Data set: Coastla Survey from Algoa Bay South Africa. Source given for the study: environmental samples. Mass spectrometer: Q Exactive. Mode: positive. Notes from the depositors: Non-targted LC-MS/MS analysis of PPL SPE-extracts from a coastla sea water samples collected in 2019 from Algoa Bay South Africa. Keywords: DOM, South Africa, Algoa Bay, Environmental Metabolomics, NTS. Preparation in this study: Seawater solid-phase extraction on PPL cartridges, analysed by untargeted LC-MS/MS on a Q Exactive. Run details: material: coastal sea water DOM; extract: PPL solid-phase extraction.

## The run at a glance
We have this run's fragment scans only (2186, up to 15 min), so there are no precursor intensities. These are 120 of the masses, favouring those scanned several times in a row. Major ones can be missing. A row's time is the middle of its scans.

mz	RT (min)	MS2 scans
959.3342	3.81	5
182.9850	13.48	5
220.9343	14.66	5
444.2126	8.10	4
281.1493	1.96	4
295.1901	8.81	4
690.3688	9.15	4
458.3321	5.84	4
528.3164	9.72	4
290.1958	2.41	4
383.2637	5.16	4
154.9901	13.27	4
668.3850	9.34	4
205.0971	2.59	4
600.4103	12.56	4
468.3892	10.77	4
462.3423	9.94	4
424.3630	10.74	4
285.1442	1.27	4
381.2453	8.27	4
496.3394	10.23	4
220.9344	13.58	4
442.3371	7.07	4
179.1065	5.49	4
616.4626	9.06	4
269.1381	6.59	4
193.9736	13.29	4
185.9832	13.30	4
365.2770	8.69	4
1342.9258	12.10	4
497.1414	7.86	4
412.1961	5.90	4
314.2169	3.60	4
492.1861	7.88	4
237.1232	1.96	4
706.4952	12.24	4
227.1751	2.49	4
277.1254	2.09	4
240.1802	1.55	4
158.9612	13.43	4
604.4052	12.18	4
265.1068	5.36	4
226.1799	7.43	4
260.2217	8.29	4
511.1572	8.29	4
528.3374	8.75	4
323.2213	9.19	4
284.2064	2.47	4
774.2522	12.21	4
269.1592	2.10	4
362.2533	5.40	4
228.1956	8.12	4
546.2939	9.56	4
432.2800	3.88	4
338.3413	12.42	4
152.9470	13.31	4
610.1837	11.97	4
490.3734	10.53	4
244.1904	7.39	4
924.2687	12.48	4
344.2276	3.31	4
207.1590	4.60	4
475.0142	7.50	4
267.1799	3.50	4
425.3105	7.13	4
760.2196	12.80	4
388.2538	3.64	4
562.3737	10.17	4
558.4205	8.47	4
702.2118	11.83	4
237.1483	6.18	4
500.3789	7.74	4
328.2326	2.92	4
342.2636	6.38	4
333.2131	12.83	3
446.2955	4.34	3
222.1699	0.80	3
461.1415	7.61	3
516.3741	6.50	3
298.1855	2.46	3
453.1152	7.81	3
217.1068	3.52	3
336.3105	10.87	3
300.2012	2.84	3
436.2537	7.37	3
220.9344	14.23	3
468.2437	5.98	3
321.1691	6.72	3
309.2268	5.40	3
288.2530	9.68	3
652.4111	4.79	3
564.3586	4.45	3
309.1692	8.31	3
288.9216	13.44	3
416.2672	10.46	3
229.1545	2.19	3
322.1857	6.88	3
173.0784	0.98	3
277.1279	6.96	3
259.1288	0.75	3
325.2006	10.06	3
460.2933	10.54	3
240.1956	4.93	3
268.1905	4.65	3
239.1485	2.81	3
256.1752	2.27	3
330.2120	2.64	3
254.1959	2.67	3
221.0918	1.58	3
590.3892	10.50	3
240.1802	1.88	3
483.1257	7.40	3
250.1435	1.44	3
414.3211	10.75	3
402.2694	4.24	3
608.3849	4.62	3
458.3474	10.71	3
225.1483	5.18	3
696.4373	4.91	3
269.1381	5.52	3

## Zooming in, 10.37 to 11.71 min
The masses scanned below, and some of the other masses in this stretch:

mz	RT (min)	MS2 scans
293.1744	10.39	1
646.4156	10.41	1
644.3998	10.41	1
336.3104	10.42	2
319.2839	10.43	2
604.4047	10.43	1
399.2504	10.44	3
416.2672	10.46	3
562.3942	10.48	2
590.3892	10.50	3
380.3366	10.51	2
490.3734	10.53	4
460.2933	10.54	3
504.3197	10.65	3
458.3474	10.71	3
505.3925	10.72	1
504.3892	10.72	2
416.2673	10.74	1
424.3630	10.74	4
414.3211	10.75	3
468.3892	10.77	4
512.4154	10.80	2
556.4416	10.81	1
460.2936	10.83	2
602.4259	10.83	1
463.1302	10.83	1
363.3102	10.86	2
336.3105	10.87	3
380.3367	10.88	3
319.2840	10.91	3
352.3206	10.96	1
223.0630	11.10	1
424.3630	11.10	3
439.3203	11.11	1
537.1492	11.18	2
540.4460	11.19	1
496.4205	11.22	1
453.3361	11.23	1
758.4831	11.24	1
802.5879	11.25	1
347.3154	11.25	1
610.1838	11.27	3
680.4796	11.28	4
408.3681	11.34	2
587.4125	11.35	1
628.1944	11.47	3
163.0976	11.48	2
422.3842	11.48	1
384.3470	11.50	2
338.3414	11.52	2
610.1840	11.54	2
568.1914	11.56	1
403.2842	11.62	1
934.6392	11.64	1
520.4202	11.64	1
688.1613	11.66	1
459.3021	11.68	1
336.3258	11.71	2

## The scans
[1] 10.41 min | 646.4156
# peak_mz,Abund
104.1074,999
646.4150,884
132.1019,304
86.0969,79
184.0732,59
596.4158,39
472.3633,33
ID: Ranked ion formulas (unconfirmed): C33H60NO11+, score 0.75. Low-mass fragments fit 132.1019 C6H14NO2+, 104.1074 C5H14NO+, 86.0969 C5H12N+. Commonly read as 104.1074 (choline), though other structures fit.

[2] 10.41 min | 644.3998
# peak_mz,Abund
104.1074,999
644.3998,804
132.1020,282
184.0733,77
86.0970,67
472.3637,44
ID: Ranked ion formulas (unconfirmed): C33H58NO11+, score 0.85. Low-mass fragments fit 132.1020 C6H14NO2+, 104.1074 C5H14NO+, 86.0970 C5H12N+. Commonly read as 104.1074 (choline), though other structures fit.

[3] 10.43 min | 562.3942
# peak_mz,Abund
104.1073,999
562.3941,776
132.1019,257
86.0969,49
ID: Ranked ion formulas (unconfirmed): C29H56NO9+, score 0.87. If C29H56NO9+: assigned product ions: 132.1019 C6H14NO2+, 104.1073 C5H14NO+, 86.0969 C5H12N+.

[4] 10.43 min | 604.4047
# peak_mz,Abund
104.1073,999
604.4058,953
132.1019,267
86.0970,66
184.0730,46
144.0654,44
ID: Ion formula C31H58NO10+; adduct and structure open. A better scan would help confirm this. Confidence 0.91.

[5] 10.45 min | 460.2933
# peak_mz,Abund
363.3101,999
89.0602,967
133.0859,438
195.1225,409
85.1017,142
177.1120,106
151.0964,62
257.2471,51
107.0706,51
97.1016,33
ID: Ion formula C20H46NO8S+; adduct and structure open. Confidence 0.99. Class: Organic sulfuric acids and derivatives.
Peak assignments:
- m/z 195.1225 C8H19O5+
- m/z 177.1120 C8H17O4+
- m/z 151.0964 C6H15O4+
- m/z 133.0859 C6H13O3+
- m/z 107.0706 C4H11O3+
- m/z 89.0602 C4H9O2+
- m/z 85.1017 C6H13+

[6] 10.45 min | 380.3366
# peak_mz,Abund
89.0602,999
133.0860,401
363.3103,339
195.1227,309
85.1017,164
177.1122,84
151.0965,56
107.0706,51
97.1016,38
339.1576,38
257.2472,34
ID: Likely 3,6,9,12-Tetraoxatetracosan-1-ol, CCCCCCCCCCCCOCCOCCOCCOCCO or a close isomer (C20H42O5, [M+NH4]+). Confidence 0.83. Class: Organooxygen compounds.
Peak assignments:
- m/z 363.3103 C20H43O5+ (loss of NH3)
- m/z 195.1227 C8H19O5+
- m/z 151.0965 C6H15O4+
- m/z 107.0706 C4H11O3+
- m/z 85.1017 C6H13+

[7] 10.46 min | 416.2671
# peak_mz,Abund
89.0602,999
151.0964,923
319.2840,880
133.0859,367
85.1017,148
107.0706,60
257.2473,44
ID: Likely 2-[2-(2-dodecoxyethoxy)ethoxy]ethyl hydrogen sulfate, CCCCCCCCCCCCOCCOCCOCCOS(=O)(=O)O or a close isomer (C18H38O7S, [M+NH4]+). Confidence 0.70. Class: Organic sulfuric acids and derivatives.
Peak assignments:
- m/z 319.2840 C18H39O4+ (loss of H3NO3S)
- m/z 257.2473 C16H33O2+
- m/z 151.0964 C6H15O4+
- m/z 133.0859 C6H13O3+
- m/z 107.0706 C4H11O3+
- m/z 89.0602 C4H9O2+
- m/z 85.1017 C6H13+

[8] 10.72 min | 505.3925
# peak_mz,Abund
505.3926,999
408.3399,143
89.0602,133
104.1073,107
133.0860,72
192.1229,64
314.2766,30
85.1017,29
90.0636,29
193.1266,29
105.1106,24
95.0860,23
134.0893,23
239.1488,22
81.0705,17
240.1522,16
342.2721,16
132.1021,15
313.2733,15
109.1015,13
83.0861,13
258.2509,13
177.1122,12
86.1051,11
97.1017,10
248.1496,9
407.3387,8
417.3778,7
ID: Low-mass fragments fit 133.0860 C6H13O3+, 132.1021 C6H14NO2+, 109.1015 C8H13+, 104.1073 C5H14NO+, 97.1017 C7H13+, 95.0860 C7H11+, 89.0602 C4H9O2+, 85.1017 C6H13+, 83.0861 C6H11+, 81.0705 C6H9+. Commonly read as 133.0860 (polyethylene glycol unit), 104.1073 (choline), 89.0602 (polyethylene glycol unit), though other structures fit.

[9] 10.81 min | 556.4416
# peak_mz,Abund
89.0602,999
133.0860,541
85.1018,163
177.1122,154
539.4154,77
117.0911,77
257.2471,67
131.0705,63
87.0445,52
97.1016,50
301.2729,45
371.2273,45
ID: Tentatively Octaethylene glycol monododecyl ether, CCCCCCCCCCCCOCCOCCOCCOCCOCCOCCOCCOCCO or a related isomer (C28H58O9, [M+NH4]+). Confidence 0.58. Class: Organooxygen compounds.
Peak assignments:
- m/z 539.4154 C28H59O9+ (loss of NH3)
- m/z 371.2273 C16H35O9+
- m/z 257.2471 C16H33O2+
- m/z 177.1122 C8H17O4+
- m/z 133.0860 C6H13O3+
- m/z 131.0705 C6H11O3+
- m/z 117.0911 C6H13O2+
- m/z 97.1016 C7H13+
- m/z 89.0602 C4H9O2+
- m/z 87.0445 C4H7O2+
- m/z 85.1018 C6H13+

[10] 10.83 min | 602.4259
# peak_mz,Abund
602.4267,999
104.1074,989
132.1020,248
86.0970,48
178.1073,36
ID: Ranked ion formulas (unconfirmed): C32H60NO9+, score 0.83. Low-mass fragments fit 132.1020 C6H14NO2+, 104.1074 C5H14NO+. Commonly read as 104.1074 (choline), though other structures fit.

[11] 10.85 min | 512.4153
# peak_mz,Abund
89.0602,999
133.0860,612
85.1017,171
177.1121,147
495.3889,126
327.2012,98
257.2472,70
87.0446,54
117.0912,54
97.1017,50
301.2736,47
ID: Likely Dodecylheptaglycol, CCCCCCCCCCCCOCCOCCOCCOCCOCCOCCOCCO or a close isomer (C26H54O8, [M+NH4]+). Confidence 0.70. Class: Organooxygen compounds.
Peak assignments:
- m/z 495.3889 C26H55O8+ (loss of NH3)
- m/z 327.2012 C14H31O8+
- m/z 257.2472 C16H33O2+
- m/z 177.1121 C8H17O4+
- m/z 133.0860 C6H13O3+
- m/z 117.0912 C6H13O2+
- m/z 97.1017 C7H13+
- m/z 89.0602 C4H9O2+
- m/z 87.0446 C4H7O2+
- m/z 85.1017 C6H13+

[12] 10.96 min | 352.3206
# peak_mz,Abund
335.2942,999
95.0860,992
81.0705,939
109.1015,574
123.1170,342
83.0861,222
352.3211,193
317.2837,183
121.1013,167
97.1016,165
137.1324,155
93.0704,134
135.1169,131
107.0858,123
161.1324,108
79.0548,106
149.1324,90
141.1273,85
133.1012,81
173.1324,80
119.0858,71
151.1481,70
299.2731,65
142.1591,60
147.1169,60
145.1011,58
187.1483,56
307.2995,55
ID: Tentatively the lipid FA 22:3 (C22H38O2, [M+NH4]+). Confidence 0.55.
Peak assignments:
- m/z 352.3211 precursor
- m/z 335.2942 C22H39O2+ (loss of NH3)
- m/z 317.2837 C22H37O+ (loss of H2O + NH3)
- m/z 307.2995 C21H39O+ (loss of CH3NO)
- m/z 299.2731 C22H35+ (loss of 2 H2O + NH3)
- m/z 187.1483 C14H19+
- m/z 173.1324 C13H17+
- m/z 161.1324 C12H17+
- m/z 151.1481 C11H19+
- m/z 149.1324 C11H17+
- m/z 147.1169 C11H15+
- m/z 145.1011 C11H13+
- m/z 141.1273 C9H17O+
- m/z 137.1324 C10H17+
- m/z 135.1169 C10H15+
- m/z 133.1012 C10H13+
- m/z 123.1170 C9H15+
- m/z 121.1013 C9H13+
- m/z 119.0858 C9H11+
- m/z 109.1015 C8H13+
- m/z 107.0858 C8H11+
- m/z 97.1016 C7H13+
- m/z 95.0860 C7H11+
- m/z 93.0704 C7H9+
- m/z 83.0861 C6H11+
- m/z 81.0705 C6H9+
- m/z 79.0548 C6H7+

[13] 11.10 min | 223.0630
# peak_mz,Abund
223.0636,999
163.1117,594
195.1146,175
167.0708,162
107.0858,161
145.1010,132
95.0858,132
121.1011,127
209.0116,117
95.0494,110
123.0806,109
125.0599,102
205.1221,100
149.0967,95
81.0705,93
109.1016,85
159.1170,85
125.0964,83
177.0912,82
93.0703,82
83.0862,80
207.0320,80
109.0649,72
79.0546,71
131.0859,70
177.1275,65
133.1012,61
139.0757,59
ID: Low-mass fragments fit 131.0859 C10H11+, 125.0964 C8H13O+, 109.0649 C7H9O+, 107.0858 C8H11+, 95.0858 C7H11+, 95.0494 C6H7O+, 93.0703 C7H9+, 83.0862 C6H11+, 81.0705 C6H9+, 79.0546 C6H7+.

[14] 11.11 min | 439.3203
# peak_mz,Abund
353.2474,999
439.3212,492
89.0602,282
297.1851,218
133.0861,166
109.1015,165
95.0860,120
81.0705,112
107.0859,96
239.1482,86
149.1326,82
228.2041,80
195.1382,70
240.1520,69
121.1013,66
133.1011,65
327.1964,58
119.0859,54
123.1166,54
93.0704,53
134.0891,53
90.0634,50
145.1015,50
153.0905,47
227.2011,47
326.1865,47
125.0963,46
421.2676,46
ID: Best ion formula, uncertain: C29H43O3+. Confidence 0.65.
Peak assignments:
- m/z 439.3212 precursor
- m/z 353.2474 C24H33O2+ (loss of C5H10O)
- m/z 327.1964 C21H27O3+
- m/z 297.1851 C20H25O2+
- m/z 227.2011 C14H27O2+
- m/z 195.1382 C12H19O2+
- m/z 153.0905 C9H13O2+
- m/z 149.1326 C11H17+
- m/z 145.1015 C11H13+
- m/z 133.1011 C10H13+
- m/z 125.0963 C8H13O+
- m/z 123.1166 C9H15+
- m/z 121.1013 C9H13+
- m/z 119.0859 C9H11+
- m/z 109.1015 C8H13+
- m/z 107.0859 C8H11+
- m/z 95.0860 C7H11+
- m/z 93.0704 C7H9+
- m/z 81.0705 C6H9+

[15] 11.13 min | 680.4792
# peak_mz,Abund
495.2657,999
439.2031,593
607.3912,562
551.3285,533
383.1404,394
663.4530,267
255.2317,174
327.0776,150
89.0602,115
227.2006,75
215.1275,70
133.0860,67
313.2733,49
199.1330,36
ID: Likely Tris(2,4-di-tert-butylphenyl)phosphate, CC(C)(C)c1ccc(OP(=O)(Oc2ccc(C(C)(C)C)cc2C(C)(C)C)Oc2ccc(C(C)(C)C)cc2C(C)(C)C)c(C(C)(C)C)c1 (C42H63O4P, [M+NH4]+). Confidence 0.81. Class: Organic phosphoric acids and derivatives.
Peak assignments:
- m/z 663.4530 C42H64O4P+ (loss of NH3)
- m/z 607.3912 C38H56O4P+ (loss of C4H11N)
- m/z 551.3285 C34H48O4P+
- m/z 495.2657 C30H40O4P+
- m/z 439.2031 C26H32O4P+
- m/z 383.1404 C22H24O4P+
Candidates for C42H63O4P [M+NH4]+, with the chance of each:
- Tris(2,4-di-tert-butylphenyl)phosphate, CC(C)(C)c1ccc(OP(=O)(Oc2ccc(C(C)(C)C)cc2C(C)(C)C)Oc2ccc(C(C)(C)C)cc2C(C)(C)C)c(C(C)(C)C)c1: 0.81
- something else: 0.19

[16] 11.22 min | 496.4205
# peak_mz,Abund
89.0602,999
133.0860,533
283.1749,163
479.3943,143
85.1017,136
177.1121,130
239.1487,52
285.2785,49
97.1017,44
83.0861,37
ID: Tentatively 3,6,9,12,15,18-Hexaoxadotriacontan-1-ol, CCCCCCCCCCCCCCOCCOCCOCCOCCOCCOCCO or a related isomer (C26H54O7, [M+NH4]+). Confidence 0.59. Class: Organooxygen compounds.
Peak assignments:
- m/z 479.3943 C26H55O7+ (loss of NH3)
- m/z 283.1749 C12H27O7+
- m/z 239.1487 C10H23O6+
- m/z 97.1017 C7H13+
- m/z 85.1017 C6H13+

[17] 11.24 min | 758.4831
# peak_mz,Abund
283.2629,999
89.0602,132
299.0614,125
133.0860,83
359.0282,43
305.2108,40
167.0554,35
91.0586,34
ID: Low-mass fragments fit 133.0860 C6H13O3+, 89.0602 C4H9O2+.

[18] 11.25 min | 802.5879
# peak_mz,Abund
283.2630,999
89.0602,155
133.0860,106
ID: Likely CCCCCCCCCCCCCCCC(=O)OCCOCCOCCOCCOCCOCCOCCOCCOCCOCCOCCOCCO or a close isomer (C40H80O14, [M+NH4]+). Confidence 0.72. Class: Fatty Acyls.
Peak assignments:
- m/z 283.2630 C18H35O2+
- m/z 133.0860 C6H13O3+
- m/z 89.0602 C4H9O2+

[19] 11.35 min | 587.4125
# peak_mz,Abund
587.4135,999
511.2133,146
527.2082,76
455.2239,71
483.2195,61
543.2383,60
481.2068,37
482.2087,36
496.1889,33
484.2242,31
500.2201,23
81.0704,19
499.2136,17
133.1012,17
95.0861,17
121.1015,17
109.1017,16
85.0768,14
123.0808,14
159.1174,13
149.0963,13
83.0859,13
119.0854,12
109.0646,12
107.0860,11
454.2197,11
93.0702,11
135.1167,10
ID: Low-mass fragments fit 159.1174 C12H15+, 149.0963 C10H13O+, 135.1167 C10H15+, 133.1012 C10H13+, 123.0808 C8H11O+, 121.1015 C9H13+, 119.0854 C9H11+, 109.1017 C8H13+, 109.0646 C7H9O+, 107.0860 C8H11+, 95.0861 C7H11+, 93.0702 C7H9+, 83.0859 C6H11+, 81.0704 C6H9+.

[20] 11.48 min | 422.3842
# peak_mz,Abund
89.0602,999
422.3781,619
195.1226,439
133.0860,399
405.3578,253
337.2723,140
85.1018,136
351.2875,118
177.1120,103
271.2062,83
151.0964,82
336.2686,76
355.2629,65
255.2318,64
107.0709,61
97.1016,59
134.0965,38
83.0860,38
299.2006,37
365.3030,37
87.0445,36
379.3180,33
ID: Precursor loses NH3 to 405.3578. Low-mass fragments fit 133.0860 C6H13O3+, 107.0709 C4H11O3+, 97.1016 C7H13+, 89.0602 C4H9O2+, 85.1018 C6H13+. Commonly read as 133.0860 (polyethylene glycol unit), 89.0602 (polyethylene glycol unit), though other structures fit.

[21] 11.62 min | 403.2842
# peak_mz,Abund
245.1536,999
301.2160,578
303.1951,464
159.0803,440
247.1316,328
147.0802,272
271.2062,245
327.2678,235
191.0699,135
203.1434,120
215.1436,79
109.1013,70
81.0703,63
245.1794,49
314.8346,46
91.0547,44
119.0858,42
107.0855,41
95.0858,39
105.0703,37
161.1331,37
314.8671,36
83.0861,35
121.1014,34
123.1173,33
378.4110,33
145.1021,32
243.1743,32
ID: Best ion formula, uncertain: C25H39O4+. Confidence 0.83.
Peak assignments:
- m/z 301.2160 C20H29O2+
- m/z 271.2062 C19H27O+
- m/z 245.1536 C16H21O2+
- m/z 215.1436 C15H19O+
- m/z 203.1434 C14H19O+
- m/z 191.0699 C11H11O3+
- m/z 159.0803 C11H11O+
- m/z 147.0802 C10H11O+
- m/z 119.0858 C9H11+
- m/z 109.1013 C8H13+
- m/z 107.0855 C8H11+
- m/z 91.0547 C7H7+
- m/z 81.0703 C6H9+

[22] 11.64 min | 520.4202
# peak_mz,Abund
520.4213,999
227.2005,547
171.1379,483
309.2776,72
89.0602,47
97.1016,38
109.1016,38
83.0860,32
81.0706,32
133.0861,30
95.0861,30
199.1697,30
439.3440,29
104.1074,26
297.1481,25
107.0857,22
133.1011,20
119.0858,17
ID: Tentatively CCCCCCCCCCCC(=O)OCCOCCOCCOCCOC(=O)CCCCCCC or a related isomer (C28H54O7, [M+NH4]+). Confidence 0.51.
Peak assignments:
- m/z 520.4213 precursor
- m/z 439.3440 C26H47O5+
- m/z 227.2005 C14H27O2+
- m/z 199.1697 C12H23O2+
- m/z 171.1379 C10H19O2+
- m/z 109.1016 C8H13+
- m/z 107.0857 C8H11+
- m/z 97.1016 C7H13+
- m/z 95.0861 C7H11+
- m/z 83.0860 C6H11+
- m/z 81.0706 C6H9+
Candidates for C28H54O7 [M+NH4]+, with the chance of each:
- CCCCCCCCCCCC(=O)OCCOCCOCCOCCOC(=O)CCCCCCC: 0.34
- CCCCCCCCCCCC(=O)OCCOCCOCCOCCOC(=O)C(CC)CCCC: 0.24
- something else: 0.42

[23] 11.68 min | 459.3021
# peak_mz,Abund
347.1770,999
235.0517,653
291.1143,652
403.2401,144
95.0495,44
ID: Best ion formula, uncertain: C28H44O3P+. Confidence 0.78. Class: Benzene and substituted derivatives.
Peak assignments:
- m/z 403.2401 C24H36O3P+ (loss of C4H8)
- m/z 347.1770 C20H28O3P+
- m/z 291.1143 C16H20O3P+
- m/z 235.0517 C12H12O3P+
Candidates for C28H43O3P [M+H]+, with the chance of each:
- bis(2,4-ditert-butylphenyl) hydrogen phosphite, CC(C)(C)c1ccc(OP(O)Oc2ccc(C(C)(C)C)cc2C(C)(C)C)c(C(C)(C)C)c1: 0.45
- something else: 0.55

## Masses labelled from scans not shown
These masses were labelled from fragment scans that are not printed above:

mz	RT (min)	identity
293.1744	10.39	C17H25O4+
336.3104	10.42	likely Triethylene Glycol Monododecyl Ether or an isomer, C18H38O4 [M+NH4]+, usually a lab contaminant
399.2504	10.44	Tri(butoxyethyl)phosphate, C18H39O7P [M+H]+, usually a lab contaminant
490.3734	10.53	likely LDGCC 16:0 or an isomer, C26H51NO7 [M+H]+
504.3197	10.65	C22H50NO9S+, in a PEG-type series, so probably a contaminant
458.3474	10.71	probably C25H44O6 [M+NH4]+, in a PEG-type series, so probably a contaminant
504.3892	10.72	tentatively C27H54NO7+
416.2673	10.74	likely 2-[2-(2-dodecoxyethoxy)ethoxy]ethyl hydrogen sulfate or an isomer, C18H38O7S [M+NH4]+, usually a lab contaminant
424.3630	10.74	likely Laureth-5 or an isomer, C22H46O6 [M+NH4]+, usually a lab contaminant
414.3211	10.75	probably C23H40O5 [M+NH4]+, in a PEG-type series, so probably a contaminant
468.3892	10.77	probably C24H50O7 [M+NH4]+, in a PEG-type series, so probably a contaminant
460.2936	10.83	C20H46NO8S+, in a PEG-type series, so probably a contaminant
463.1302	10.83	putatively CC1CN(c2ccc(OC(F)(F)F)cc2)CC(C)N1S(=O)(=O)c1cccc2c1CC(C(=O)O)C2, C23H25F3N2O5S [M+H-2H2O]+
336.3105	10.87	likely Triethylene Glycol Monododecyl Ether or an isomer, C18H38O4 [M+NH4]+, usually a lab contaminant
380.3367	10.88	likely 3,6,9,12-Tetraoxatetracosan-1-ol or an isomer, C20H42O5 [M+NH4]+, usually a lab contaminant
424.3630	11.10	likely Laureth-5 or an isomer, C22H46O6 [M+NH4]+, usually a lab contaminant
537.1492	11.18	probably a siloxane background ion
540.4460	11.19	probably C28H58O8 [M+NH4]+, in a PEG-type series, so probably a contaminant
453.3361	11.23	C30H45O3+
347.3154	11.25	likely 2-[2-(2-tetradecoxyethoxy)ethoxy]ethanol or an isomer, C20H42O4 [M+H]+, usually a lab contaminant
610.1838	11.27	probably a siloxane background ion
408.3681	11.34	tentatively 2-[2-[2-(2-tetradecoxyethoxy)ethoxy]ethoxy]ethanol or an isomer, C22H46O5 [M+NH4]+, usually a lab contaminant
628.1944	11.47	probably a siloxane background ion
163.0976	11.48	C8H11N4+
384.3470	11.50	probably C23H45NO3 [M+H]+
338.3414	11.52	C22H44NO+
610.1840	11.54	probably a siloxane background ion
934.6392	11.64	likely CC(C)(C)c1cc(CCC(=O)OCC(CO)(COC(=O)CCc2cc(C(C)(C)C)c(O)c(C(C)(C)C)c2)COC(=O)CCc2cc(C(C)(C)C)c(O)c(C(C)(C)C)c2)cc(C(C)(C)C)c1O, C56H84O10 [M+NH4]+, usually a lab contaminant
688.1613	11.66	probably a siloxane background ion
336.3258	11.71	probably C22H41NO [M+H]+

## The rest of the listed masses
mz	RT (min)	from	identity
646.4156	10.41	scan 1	unassigned
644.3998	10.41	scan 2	unassigned
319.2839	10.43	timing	probably [M+H]+ of the molecule that gives 336.3104 (likely Triethylene Glycol Monododecyl Ether or an isomer), usually a lab contaminant
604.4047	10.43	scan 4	probably C31H58NO10+
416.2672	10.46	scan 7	likely 2-[2-(2-dodecoxyethoxy)ethoxy]ethyl hydrogen sulfate or an isomer, C18H38O7S [M+NH4]+, usually a lab contaminant
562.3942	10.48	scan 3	unassigned
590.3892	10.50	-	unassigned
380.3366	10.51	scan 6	likely 3,6,9,12-Tetraoxatetracosan-1-ol or an isomer, C20H42O5 [M+NH4]+, usually a lab contaminant
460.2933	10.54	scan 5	C20H46NO8S+, in a PEG-type series, so probably a contaminant
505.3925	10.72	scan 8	unassigned
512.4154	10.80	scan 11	likely Dodecylheptaglycol or an isomer, C26H54O8 [M+NH4]+, usually a lab contaminant
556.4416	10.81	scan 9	tentatively Octaethylene glycol monododecyl ether or an isomer, C28H58O9 [M+NH4]+, usually a lab contaminant
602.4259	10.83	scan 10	unassigned
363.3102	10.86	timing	probably [M+H]+ of the molecule that gives 380.3367 (likely 3,6,9,12-Tetraoxatetracosan-1-ol or an isomer), usually a lab contaminant
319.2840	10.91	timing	probably [M+H]+ of the molecule that gives 336.3105 (likely Triethylene Glycol Monododecyl Ether or an isomer), usually a lab contaminant
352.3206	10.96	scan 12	tentatively FA 22:3, C22H38O2 [M+NH4]+
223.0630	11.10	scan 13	unassigned
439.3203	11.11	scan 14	tentatively C29H43O3+
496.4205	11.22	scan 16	tentatively 3,6,9,12,15,18-Hexaoxadotriacontan-1-ol or an isomer, C26H54O7 [M+NH4]+, usually a lab contaminant
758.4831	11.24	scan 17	unassigned
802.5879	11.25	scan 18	likely CCCCCCCCCCCCCCCC(=O)OCCOCCOCCOCCOCCOCCOCCOCCOCCOCCOCCOCCO or an isomer, C40H80O14 [M+NH4]+, usually a lab contaminant
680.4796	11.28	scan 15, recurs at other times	likely Tris(2,4-di-tert-butylphenyl)phosphate, C42H63O4P [M+NH4]+, usually a lab contaminant (perhaps background, or a peak's tail)
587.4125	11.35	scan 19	unassigned
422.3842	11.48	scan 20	unassigned
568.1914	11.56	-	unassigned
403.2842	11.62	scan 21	tentatively C25H39O4+
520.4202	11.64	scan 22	tentatively CCCCCCCCCCCC(=O)OCCOCCOCCOCCOC(=O)CCCCCCC or an isomer, C28H54O7 [M+NH4]+, usually a lab contaminant
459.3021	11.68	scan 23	tentatively C28H44O3P+

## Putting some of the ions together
- At 10.42 min, 2 masses probably come from one molecule, likely Triethylene Glycol Monododecyl Ether or an isomer (C18H38O4), usually a lab contaminant: 336.3104 [M+NH4]+ and 319.2839 [M+H]+.
- At 10.87 min, 2 masses probably come from one molecule, likely Triethylene Glycol Monododecyl Ether or an isomer (C18H38O4), usually a lab contaminant: 336.3105 [M+NH4]+ and 319.2840 [M+H]+.
- At 10.88 min, 2 masses probably come from one molecule, likely 3,6,9,12-Tetraoxatetracosan-1-ol or an isomer (C20H42O5), usually a lab contaminant: 380.3367 [M+NH4]+ and 363.3102 [M+H]+.